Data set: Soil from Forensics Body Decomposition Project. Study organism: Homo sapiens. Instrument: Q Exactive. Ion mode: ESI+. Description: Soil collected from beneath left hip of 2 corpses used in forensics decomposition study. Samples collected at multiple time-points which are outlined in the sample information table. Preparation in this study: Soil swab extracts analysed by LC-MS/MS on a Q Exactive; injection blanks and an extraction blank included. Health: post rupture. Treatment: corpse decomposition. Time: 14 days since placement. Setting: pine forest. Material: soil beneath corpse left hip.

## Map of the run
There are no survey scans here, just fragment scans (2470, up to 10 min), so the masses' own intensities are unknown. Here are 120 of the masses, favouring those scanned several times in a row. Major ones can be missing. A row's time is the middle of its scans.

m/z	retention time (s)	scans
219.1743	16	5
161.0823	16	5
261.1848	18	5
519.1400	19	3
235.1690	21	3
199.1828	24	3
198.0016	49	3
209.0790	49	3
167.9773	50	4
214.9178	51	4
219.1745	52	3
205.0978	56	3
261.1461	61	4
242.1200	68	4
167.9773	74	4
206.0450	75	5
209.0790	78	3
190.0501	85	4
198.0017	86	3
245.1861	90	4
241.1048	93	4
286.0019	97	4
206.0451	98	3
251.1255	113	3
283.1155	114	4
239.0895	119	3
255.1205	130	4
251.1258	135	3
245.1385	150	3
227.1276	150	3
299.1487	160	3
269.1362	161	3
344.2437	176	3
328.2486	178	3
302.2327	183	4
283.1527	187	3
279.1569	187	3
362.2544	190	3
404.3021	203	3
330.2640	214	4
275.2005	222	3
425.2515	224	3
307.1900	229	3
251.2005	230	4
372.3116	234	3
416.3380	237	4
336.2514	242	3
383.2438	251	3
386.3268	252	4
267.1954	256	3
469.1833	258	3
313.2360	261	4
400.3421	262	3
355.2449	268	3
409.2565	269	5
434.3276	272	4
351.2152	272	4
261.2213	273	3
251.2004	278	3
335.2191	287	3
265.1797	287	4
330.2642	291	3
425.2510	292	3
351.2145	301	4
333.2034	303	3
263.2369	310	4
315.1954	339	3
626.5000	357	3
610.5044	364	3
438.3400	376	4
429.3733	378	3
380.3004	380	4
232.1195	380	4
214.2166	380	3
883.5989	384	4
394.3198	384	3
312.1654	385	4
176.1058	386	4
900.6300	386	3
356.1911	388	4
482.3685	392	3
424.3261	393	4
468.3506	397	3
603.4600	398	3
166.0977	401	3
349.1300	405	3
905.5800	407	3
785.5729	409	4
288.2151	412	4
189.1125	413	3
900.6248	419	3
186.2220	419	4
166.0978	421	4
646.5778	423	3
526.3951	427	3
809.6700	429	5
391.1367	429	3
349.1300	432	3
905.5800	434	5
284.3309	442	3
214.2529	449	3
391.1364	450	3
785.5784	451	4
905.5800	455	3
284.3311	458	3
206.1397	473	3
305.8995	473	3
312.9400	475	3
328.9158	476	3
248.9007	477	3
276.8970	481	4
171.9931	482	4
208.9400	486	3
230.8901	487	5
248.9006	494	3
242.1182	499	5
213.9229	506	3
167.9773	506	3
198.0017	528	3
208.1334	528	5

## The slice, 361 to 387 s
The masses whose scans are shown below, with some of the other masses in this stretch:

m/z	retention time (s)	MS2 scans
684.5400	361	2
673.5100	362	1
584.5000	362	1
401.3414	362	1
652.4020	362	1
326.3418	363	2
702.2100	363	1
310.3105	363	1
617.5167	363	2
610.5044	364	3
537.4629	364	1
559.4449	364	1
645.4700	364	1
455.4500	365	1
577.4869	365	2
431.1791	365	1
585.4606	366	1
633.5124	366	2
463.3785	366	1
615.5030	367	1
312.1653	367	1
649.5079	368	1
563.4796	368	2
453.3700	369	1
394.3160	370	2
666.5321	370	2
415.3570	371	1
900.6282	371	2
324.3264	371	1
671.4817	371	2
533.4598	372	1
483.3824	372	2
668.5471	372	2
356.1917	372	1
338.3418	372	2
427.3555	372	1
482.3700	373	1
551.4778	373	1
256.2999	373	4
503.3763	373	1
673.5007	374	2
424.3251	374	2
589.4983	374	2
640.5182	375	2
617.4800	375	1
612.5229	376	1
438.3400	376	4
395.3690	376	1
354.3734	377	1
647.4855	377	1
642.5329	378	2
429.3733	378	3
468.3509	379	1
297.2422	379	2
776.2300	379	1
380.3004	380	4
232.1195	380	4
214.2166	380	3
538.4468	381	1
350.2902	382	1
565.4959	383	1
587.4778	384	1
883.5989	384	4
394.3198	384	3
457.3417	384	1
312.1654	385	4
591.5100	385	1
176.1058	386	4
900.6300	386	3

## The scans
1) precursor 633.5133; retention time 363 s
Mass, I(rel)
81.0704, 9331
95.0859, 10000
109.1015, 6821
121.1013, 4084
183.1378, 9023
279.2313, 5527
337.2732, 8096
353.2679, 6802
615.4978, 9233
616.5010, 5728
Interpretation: Tentatively CCCCCC=CCC=CCCCCCCCC(=O)OCC(COO)OC(=O)CCCCCCCC=CCC=CCCCCC or a related isomer (C39H68O6, [M+H]+). Estimated probability 0.50.
Annotated peaks: 615.4978 = C39H67O5+ (H2O lost); 353.2679 = C21H37O4+; 337.2732 = C21H37O3+; 279.2313 = C18H31O2+; 183.1378 = C11H19O2+; 109.1015 = C8H13+; 95.0859 = C7H11+; 81.0704 = C6H9+

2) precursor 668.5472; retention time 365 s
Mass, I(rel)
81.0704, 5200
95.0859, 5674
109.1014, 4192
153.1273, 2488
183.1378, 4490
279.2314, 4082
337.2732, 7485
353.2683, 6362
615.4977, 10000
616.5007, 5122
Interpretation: Ion formula probably C39H74NO7+.
Annotated peaks: 615.4977 = C39H67O5+ (2 H2O + NH3 lost); 353.2683 = C21H37O4+; 337.2732 = C21H37O3+; 279.2314 = C18H31O2+; 183.1378 = C11H19O2+; 153.1273 = C10H17O+; 109.1014 = C8H13+; 95.0859 = C7H11+; 81.0704 = C6H9+

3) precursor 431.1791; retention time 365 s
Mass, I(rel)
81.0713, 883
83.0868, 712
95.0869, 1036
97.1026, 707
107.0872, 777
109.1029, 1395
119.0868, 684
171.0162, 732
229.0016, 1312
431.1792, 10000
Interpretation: No confident match or formula.

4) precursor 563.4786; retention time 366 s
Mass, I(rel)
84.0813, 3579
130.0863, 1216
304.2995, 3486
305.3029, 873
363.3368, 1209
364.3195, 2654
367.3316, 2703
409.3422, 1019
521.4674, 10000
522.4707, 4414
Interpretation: Ion formula probably C34H63N2O4+. Estimated probability 0.53.
Annotated peaks: 521.4674 = C32H61N2O3+ (C2H2O lost); 409.3422 = C24H45N2O3+; 367.3316 = C22H43N2O2+; 364.3195 = C23H42NO2+; 363.3368 = C23H43N2O+; 304.2995 = C21H38N+; 130.0863 = C6H12NO2+; 84.0813 = C5H10N+

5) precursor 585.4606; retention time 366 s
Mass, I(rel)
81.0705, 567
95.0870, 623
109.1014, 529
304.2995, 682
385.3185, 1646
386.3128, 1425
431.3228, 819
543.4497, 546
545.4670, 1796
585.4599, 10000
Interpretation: Losses from the precursor: C2H2O to 543.4497. Small ions: 109.1014 C8H13+, 81.0705 C6H9+.

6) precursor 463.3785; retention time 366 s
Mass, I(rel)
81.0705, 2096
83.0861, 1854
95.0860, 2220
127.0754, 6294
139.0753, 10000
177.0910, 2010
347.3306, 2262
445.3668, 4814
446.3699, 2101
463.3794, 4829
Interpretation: Ion formula C29H51O4+; adduct and structure open. Estimated probability 0.99.
Annotated peaks: 463.3794 = C29H51O4+ precursor; 445.3668 = C29H49O3+ (H2O lost); 347.3306 = C24H43O+; 177.0910 = C11H13O2+; 139.0753 = C8H11O2+; 127.0754 = C7H11O2+; 95.0860 = C7H11+; 83.0861 = C6H11+; 81.0705 = C6H9+

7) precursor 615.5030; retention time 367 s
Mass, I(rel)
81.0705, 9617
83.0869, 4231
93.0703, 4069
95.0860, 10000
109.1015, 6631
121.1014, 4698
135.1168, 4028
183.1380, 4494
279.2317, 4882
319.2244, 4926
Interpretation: Appears at about the same time as scan 1, and together they fit one molecule, C39H68O6, as [M+H]+ there and [M+H-H2O]+ here. From this scan alone: Small ions: 109.1015 C8H13+, 95.0860 C7H11+, 93.0703 C7H9+, 81.0705 C6H9+.

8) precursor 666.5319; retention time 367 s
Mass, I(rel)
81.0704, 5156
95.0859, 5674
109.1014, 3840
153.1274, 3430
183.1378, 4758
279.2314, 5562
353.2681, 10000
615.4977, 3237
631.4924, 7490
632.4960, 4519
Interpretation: Ion formula probably C39H72NO7+.
Annotated peaks: 631.4924 = C39H67O6+ (H2O + NH3 lost); 353.2681 = C21H37O4+; 279.2314 = C18H31O2+; 183.1378 = C11H19O2+; 153.1274 = C10H17O+; 109.1014 = C8H13+; 95.0859 = C7H11+; 81.0704 = C6H9+

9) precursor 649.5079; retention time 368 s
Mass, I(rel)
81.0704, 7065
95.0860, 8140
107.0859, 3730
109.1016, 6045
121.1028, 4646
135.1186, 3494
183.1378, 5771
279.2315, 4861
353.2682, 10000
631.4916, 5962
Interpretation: Ion formula probably C39H69O7+.
Annotated peaks: 631.4916 = C39H67O6+ (H2O lost); 353.2682 = C21H37O4+; 279.2315 = C18H31O2+; 183.1378 = C11H19O2+; 109.1016 = C8H13+; 107.0859 = C8H11+; 95.0860 = C7H11+; 81.0704 = C6H9+

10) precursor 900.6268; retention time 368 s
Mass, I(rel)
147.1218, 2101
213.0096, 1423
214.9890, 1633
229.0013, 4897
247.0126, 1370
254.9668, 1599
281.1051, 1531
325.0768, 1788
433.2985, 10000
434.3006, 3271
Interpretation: No annotation.

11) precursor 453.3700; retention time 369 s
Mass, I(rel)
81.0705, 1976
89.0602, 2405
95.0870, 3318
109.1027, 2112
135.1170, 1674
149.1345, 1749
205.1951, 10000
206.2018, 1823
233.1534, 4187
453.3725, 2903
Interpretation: Small ions: 89.0602 C4H9O2+, 81.0705 C6H9+.

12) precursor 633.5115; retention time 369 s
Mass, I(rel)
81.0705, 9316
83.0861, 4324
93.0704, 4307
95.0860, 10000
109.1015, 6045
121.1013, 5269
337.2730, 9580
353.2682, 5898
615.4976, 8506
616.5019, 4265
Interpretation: Tentatively CCCCCC=CCC=CCCCCCCCC(=O)OCC(COO)OC(=O)CCCCCCCC=CCC=CCCCCC or a related isomer (C39H68O6, [M+H]+). Estimated probability 0.50.
Annotated peaks: 615.4976 = C39H67O5+ (H2O lost); 353.2682 = C21H37O4+; 337.2730 = C21H37O3+; 109.1015 = C8H13+; 95.0860 = C7H11+; 93.0704 = C7H9+; 83.0861 = C6H11+; 81.0705 = C6H9+

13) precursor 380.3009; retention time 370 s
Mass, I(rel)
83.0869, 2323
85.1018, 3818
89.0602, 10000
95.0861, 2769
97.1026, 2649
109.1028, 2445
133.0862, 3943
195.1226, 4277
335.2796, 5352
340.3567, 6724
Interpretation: Likely formula C19H38O6 ([M+NH4]+, ion C19H42NO6+). Estimated probability 0.93.
Annotated peaks: 335.2796 = C18H39O5+ (CH3NO lost); 195.1226 = C8H19O5+; 95.0861 = C7H11+; 89.0602 = C4H9O2+; 85.1018 = C6H13+

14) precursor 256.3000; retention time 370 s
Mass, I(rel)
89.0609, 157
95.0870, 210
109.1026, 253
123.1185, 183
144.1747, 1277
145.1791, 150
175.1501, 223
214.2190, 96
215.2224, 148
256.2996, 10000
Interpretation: Ion formula C17H38N+; adduct and structure open. A better scan would help confirm this.

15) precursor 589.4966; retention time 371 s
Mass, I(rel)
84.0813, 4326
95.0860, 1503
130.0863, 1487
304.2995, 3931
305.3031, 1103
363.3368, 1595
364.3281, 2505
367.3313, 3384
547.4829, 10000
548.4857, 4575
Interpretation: Small ions: 95.0860 C7H11+, 84.0813 C5H10N+.

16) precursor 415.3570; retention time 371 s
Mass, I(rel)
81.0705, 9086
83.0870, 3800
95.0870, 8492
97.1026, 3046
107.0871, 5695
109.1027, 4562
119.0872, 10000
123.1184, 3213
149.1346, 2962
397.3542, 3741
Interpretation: Small ions: 81.0705 C6H9+.

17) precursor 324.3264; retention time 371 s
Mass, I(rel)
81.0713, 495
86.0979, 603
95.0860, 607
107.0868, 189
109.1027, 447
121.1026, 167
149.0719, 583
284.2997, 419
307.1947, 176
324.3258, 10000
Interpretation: Small ions: 95.0860 C7H11+.

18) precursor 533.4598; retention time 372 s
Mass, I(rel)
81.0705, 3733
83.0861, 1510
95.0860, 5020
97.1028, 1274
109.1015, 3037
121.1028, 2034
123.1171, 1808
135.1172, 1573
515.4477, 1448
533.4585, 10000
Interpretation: Ion formula probably C34H61O4+. Estimated probability 0.58.
Annotated peaks: 533.4585 = C34H61O4+ precursor; 515.4477 = C34H59O3+ (H2O lost); 123.1171 = C9H15+; 109.1015 = C8H13+; 95.0860 = C7H11+; 83.0861 = C6H11+; 81.0705 = C6H9+

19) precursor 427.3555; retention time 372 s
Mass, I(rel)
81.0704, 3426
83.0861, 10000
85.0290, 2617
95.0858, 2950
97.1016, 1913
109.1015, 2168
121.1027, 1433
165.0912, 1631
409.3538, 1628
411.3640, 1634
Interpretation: Small ions: 109.1015 C8H13+, 97.1016 C7H13+, 95.0858 C7H11+, 85.0290 C4H5O2+, 83.0861 C6H11+, 81.0704 C6H9+. Formula candidates: C29H47O2+ 0.42.

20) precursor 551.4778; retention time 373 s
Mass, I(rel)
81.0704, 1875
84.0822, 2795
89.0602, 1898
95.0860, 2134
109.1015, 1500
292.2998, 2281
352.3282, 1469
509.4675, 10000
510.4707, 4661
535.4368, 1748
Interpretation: Losses from the precursor: C2H2O to 509.4675. Small ions: 109.1015 C8H13+, 95.0860 C7H11+, 89.0602 C4H9O2+, 81.0704 C6H9+.

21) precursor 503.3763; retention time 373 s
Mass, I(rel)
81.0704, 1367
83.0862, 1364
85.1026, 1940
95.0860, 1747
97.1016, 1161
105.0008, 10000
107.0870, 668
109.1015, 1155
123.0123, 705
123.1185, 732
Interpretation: Small ions: 109.1015 C8H13+, 97.1016 C7H13+, 95.0860 C7H11+, 83.0862 C6H11+, 81.0704 C6H9+. Formula candidates: C28H55O5S+ 0.28.

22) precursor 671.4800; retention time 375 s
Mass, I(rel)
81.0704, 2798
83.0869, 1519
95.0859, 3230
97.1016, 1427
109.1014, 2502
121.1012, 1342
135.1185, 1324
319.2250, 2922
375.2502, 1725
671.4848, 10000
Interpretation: Ion formula probably C39H68NaO7+. Estimated probability 0.55.
Annotated peaks: 671.4848 = C39H68NaO7+ precursor; 375.2502 = C21H36NaO4+; 319.2250 = C18H32NaO3+; 109.1014 = C8H13+; 97.1016 = C7H13+; 95.0859 = C7H11+; 81.0704 = C6H9+

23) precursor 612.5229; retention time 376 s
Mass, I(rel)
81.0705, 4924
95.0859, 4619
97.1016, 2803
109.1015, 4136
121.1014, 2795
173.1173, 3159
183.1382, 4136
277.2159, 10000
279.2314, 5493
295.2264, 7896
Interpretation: Likely formula C36H66O6 ([M+NH4]+, ion C36H70NO6+). Estimated probability 0.92.
Annotated peaks: 295.2264 = C18H31O3+; 279.2314 = C18H31O2+; 277.2159 = C18H29O2+; 183.1382 = C11H19O2+; 173.1173 = C9H17O3+; 109.1015 = C8H13+; 97.1016 = C7H13+; 95.0859 = C7H11+; 81.0705 = C6H9+

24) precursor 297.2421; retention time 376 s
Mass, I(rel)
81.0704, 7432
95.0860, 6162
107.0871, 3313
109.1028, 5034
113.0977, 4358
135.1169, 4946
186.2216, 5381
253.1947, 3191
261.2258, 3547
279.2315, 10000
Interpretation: Ion formula C18H33O3+; adduct and structure open.

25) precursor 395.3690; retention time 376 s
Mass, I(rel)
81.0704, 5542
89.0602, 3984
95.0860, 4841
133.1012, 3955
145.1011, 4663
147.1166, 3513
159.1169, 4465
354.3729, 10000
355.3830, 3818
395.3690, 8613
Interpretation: Ion formula probably C29H47+. A better scan would help confirm this.

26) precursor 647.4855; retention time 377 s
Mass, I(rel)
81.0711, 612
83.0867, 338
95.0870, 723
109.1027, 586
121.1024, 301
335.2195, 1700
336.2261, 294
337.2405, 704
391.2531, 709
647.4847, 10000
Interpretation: Likely formula C37H68O7 ([M+Na]+, ion C37H68NaO7+). Another ion of the same compound would help confirm this. Estimated probability 0.75.
Annotated peaks: 647.4847 = C37H68NaO7+ precursor; 335.2195 = C18H32NaO4+; 83.0867 = C6H11+

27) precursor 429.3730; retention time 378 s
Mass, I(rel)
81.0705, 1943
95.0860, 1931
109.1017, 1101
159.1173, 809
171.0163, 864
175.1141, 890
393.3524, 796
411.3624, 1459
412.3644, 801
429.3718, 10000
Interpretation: Likely formula C29H48O2 ([M+H]+, ion C29H49O2+). Estimated probability 0.91. Class: Steroids and steroid derivatives.
Annotated peaks: 429.3718 = C29H49O2+ precursor; 411.3624 = C29H47O+ (H2O lost); 393.3524 = C29H45+ (2 H2O lost); 159.1173 = C12H15+; 109.1017 = C8H13+; 95.0860 = C7H11+; 81.0705 = C6H9+
Ranked candidates for C29H48O2 [M+H]+: CCC(CCC(C)C1CCC2C3C(=O)C=C4CC(O)CCC4(C)C3CCC12C)C(C)C, p=28%; CCC(CCC(C)C1CCC2C3C(C=O)=C4CC(O)CCC4(C)C3CCC12C)C(C)C, p=5%; Stigmastane-3,6-dione, CCC(CCC(C)C1CCC2C3CC(=O)C4CC(=O)CCC4(C)C3CCC12C)C(C)C, p=3%; other, p=64%

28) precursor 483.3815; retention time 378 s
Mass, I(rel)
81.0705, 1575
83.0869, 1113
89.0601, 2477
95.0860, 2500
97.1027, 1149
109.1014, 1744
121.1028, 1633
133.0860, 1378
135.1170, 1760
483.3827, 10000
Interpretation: Ion formula probably C32H51O3+. Another ion of the same compound would help confirm this.

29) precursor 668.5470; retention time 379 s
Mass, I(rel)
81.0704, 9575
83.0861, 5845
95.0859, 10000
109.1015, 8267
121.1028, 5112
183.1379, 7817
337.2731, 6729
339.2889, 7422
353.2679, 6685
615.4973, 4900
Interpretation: Ion formula probably C39H74NO7+.
Annotated peaks: 615.4973 = C39H67O5+ (2 H2O + NH3 lost); 353.2679 = C21H37O4+; 339.2889 = C21H39O3+; 337.2731 = C21H37O3+; 183.1379 = C11H19O2+; 109.1015 = C8H13+; 95.0859 = C7H11+; 83.0861 = C6H11+; 81.0704 = C6H9+

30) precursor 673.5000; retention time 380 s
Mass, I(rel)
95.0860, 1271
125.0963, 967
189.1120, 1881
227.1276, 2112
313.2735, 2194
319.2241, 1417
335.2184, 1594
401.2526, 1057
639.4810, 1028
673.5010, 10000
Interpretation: Ion formula probably C39H70NaO7+.
Annotated peaks: 673.5010 = C39H70NaO7+ precursor; 335.2184 = C18H32NaO4+; 319.2241 = C18H32NaO3+; 313.2735 = C19H37O3+; 227.1276 = C12H19O4+; 189.1120 = C9H17O4+; 125.0963 = C8H13O+; 95.0860 = C7H11+

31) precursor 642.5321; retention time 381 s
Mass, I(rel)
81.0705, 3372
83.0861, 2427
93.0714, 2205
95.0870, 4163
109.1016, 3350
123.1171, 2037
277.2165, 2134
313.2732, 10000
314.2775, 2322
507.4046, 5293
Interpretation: Appears at about the same time as scan 26, and together they fit one molecule, C37H68O7, as [M+Na]+ there and [M+NH4]+ here. So this ion is probably C37H72NO7+.
Annotated peaks: 313.2732 = C19H37O3+; 277.2165 = C18H29O2+; 123.1171 = C9H15+; 109.1016 = C8H13+; 83.0861 = C6H11+; 81.0705 = C6H9+

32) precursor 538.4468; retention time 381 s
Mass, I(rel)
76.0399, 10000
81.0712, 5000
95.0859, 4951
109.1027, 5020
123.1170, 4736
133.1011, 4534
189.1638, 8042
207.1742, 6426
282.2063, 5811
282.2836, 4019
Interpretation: Ion formula probably C32H60NO5+. Estimated probability 0.57.
Annotated peaks: 282.2063 = C16H28NO3+; 207.1742 = C14H23O+; 189.1638 = C14H21+; 123.1170 = C9H15+; 95.0859 = C7H11+; 76.0399 = C2H6NO2+

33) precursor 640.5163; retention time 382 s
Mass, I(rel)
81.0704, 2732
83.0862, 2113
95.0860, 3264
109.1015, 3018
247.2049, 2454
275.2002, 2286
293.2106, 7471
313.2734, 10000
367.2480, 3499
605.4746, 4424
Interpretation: Small ions: 109.1015 C8H13+, 95.0860 C7H11+, 83.0862 C6H11+, 81.0704 C6H9+.

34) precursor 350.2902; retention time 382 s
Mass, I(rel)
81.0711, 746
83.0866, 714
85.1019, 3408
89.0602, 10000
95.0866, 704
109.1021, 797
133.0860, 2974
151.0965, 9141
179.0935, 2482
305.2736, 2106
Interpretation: Likely formula C18H36O5 ([M+NH4]+, ion C18H40NO5+). Estimated probability 0.96.
Annotated peaks: 151.0965 = C6H15O4+; 109.1021 = C8H13+; 95.0866 = C7H11+; 85.1019 = C6H13+; 83.0866 = C6H11+; 81.0711 = C6H9+
Ranked candidates for C18H36O5 [M+NH4]+: CCCCCCCCCCCOCCOCCOCCOC=O (in silico), p=15%; other, p=85%

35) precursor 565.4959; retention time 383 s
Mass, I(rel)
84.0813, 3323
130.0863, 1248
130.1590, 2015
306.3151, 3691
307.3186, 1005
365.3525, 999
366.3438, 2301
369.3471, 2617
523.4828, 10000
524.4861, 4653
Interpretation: Small ions: 130.1590 C8H20N+, 84.0813 C5H10N+.

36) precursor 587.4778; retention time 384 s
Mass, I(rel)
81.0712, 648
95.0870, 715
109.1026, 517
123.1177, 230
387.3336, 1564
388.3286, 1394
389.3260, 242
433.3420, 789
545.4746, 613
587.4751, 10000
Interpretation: Small ions: 123.1177 C9H15+.

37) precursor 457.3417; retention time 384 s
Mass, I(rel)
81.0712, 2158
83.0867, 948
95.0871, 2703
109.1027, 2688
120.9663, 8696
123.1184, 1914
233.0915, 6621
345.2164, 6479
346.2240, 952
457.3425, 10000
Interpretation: Small ions: 83.0867 C6H11+.

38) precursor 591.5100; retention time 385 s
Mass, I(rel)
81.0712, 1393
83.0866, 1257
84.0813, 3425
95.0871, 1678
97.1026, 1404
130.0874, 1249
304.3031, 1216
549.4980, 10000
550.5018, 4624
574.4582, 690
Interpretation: Losses from the precursor: C2H2O to 549.4980. Small ions: 130.0874 C6H12NO2+, 84.0813 C5H10N+, 83.0866 C6H11+.

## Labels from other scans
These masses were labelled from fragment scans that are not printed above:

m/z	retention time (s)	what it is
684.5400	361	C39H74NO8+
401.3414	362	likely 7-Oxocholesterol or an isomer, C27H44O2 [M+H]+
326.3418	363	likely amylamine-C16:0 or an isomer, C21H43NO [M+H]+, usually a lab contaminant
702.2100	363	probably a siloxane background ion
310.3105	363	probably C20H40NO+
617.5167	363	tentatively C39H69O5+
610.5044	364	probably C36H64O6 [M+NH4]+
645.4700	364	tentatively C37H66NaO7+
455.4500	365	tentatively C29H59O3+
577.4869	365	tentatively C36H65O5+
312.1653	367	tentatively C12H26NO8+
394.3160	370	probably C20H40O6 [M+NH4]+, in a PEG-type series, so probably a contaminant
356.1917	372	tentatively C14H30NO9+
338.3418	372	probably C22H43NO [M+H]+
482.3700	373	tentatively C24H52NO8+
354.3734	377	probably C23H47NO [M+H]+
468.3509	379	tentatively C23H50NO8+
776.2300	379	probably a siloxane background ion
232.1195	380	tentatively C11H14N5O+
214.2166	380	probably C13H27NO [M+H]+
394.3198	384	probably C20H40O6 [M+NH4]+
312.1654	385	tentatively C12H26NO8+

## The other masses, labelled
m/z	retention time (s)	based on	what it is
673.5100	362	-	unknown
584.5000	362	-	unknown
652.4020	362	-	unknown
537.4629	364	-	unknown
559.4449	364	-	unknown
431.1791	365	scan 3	unknown
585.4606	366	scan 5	unknown
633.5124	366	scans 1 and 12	tentatively CCCCCC=CCC=CCCCCCCCC(=O)OCC(COO)OC(=O)CCCCCCCC=CCC=CCCCCC or an isomer, C39H68O6 [M+H]+
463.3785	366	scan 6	C29H51O4+
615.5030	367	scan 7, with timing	probably [M+H-H2O]+ of the molecule that gives 633.5124 (C39H68O6)
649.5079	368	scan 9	tentatively C39H69O7+
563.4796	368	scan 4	tentatively C34H63N2O4+
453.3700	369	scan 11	unknown
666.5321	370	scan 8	tentatively C39H72NO7+
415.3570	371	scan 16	unknown
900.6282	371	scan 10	unknown
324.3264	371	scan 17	unknown
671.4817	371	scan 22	tentatively C39H68NaO7+
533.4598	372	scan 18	tentatively C34H61O4+
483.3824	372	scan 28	tentatively C32H51O3+
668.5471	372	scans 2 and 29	tentatively C39H74NO7+
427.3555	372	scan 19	unknown
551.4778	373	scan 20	unknown
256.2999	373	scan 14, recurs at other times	probably C17H38N+ (perhaps background, or a peak's tail)
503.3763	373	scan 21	unknown
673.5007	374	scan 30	tentatively C39H70NaO7+
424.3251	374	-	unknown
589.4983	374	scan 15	unknown
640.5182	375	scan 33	unknown
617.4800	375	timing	probably [M+Na]+ of the molecule that gives 612.5229 (C36H66O6)
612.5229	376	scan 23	probably C36H66O6 [M+NH4]+
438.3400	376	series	probably a PEG-type polymer or detergent, in a series with steps of C2H4O
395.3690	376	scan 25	tentatively C29H47+
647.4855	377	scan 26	probably C37H68O7 [M+Na]+
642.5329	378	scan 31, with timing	probably [M+NH4]+ of the molecule that gives 647.4855 (C37H68O7)
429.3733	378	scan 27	probably C29H48O2 [M+H]+
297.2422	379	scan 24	probably C18H33O3+
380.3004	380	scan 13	probably C19H38O6 [M+NH4]+
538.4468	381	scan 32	tentatively C32H60NO5+
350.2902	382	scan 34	probably C18H36O5 [M+NH4]+, in a PEG-type series, so probably a contaminant
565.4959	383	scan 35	unknown
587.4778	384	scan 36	unknown
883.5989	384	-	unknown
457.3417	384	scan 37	unknown
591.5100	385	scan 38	unknown
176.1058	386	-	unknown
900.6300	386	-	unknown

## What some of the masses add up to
- At 366 s, 2 masses probably come from one molecule, tentatively CCCCCC=CCC=CCCCCCCCC(=O)OCC(COO)OC(=O)CCCCCCCC=CCC=CCCCCC or an isomer (C39H68O6): 633.5124 [M+H]+ and 615.5030 [M+H-H2O]+.
- At 376 s, 2 masses probably come from one molecule, C36H66O6: 612.5229 [M+NH4]+ and 617.4800 [M+Na]+.
- At 377 s, 2 masses probably come from one molecule, C37H68O7: 647.4855 [M+Na]+ and 642.5329 [M+NH4]+.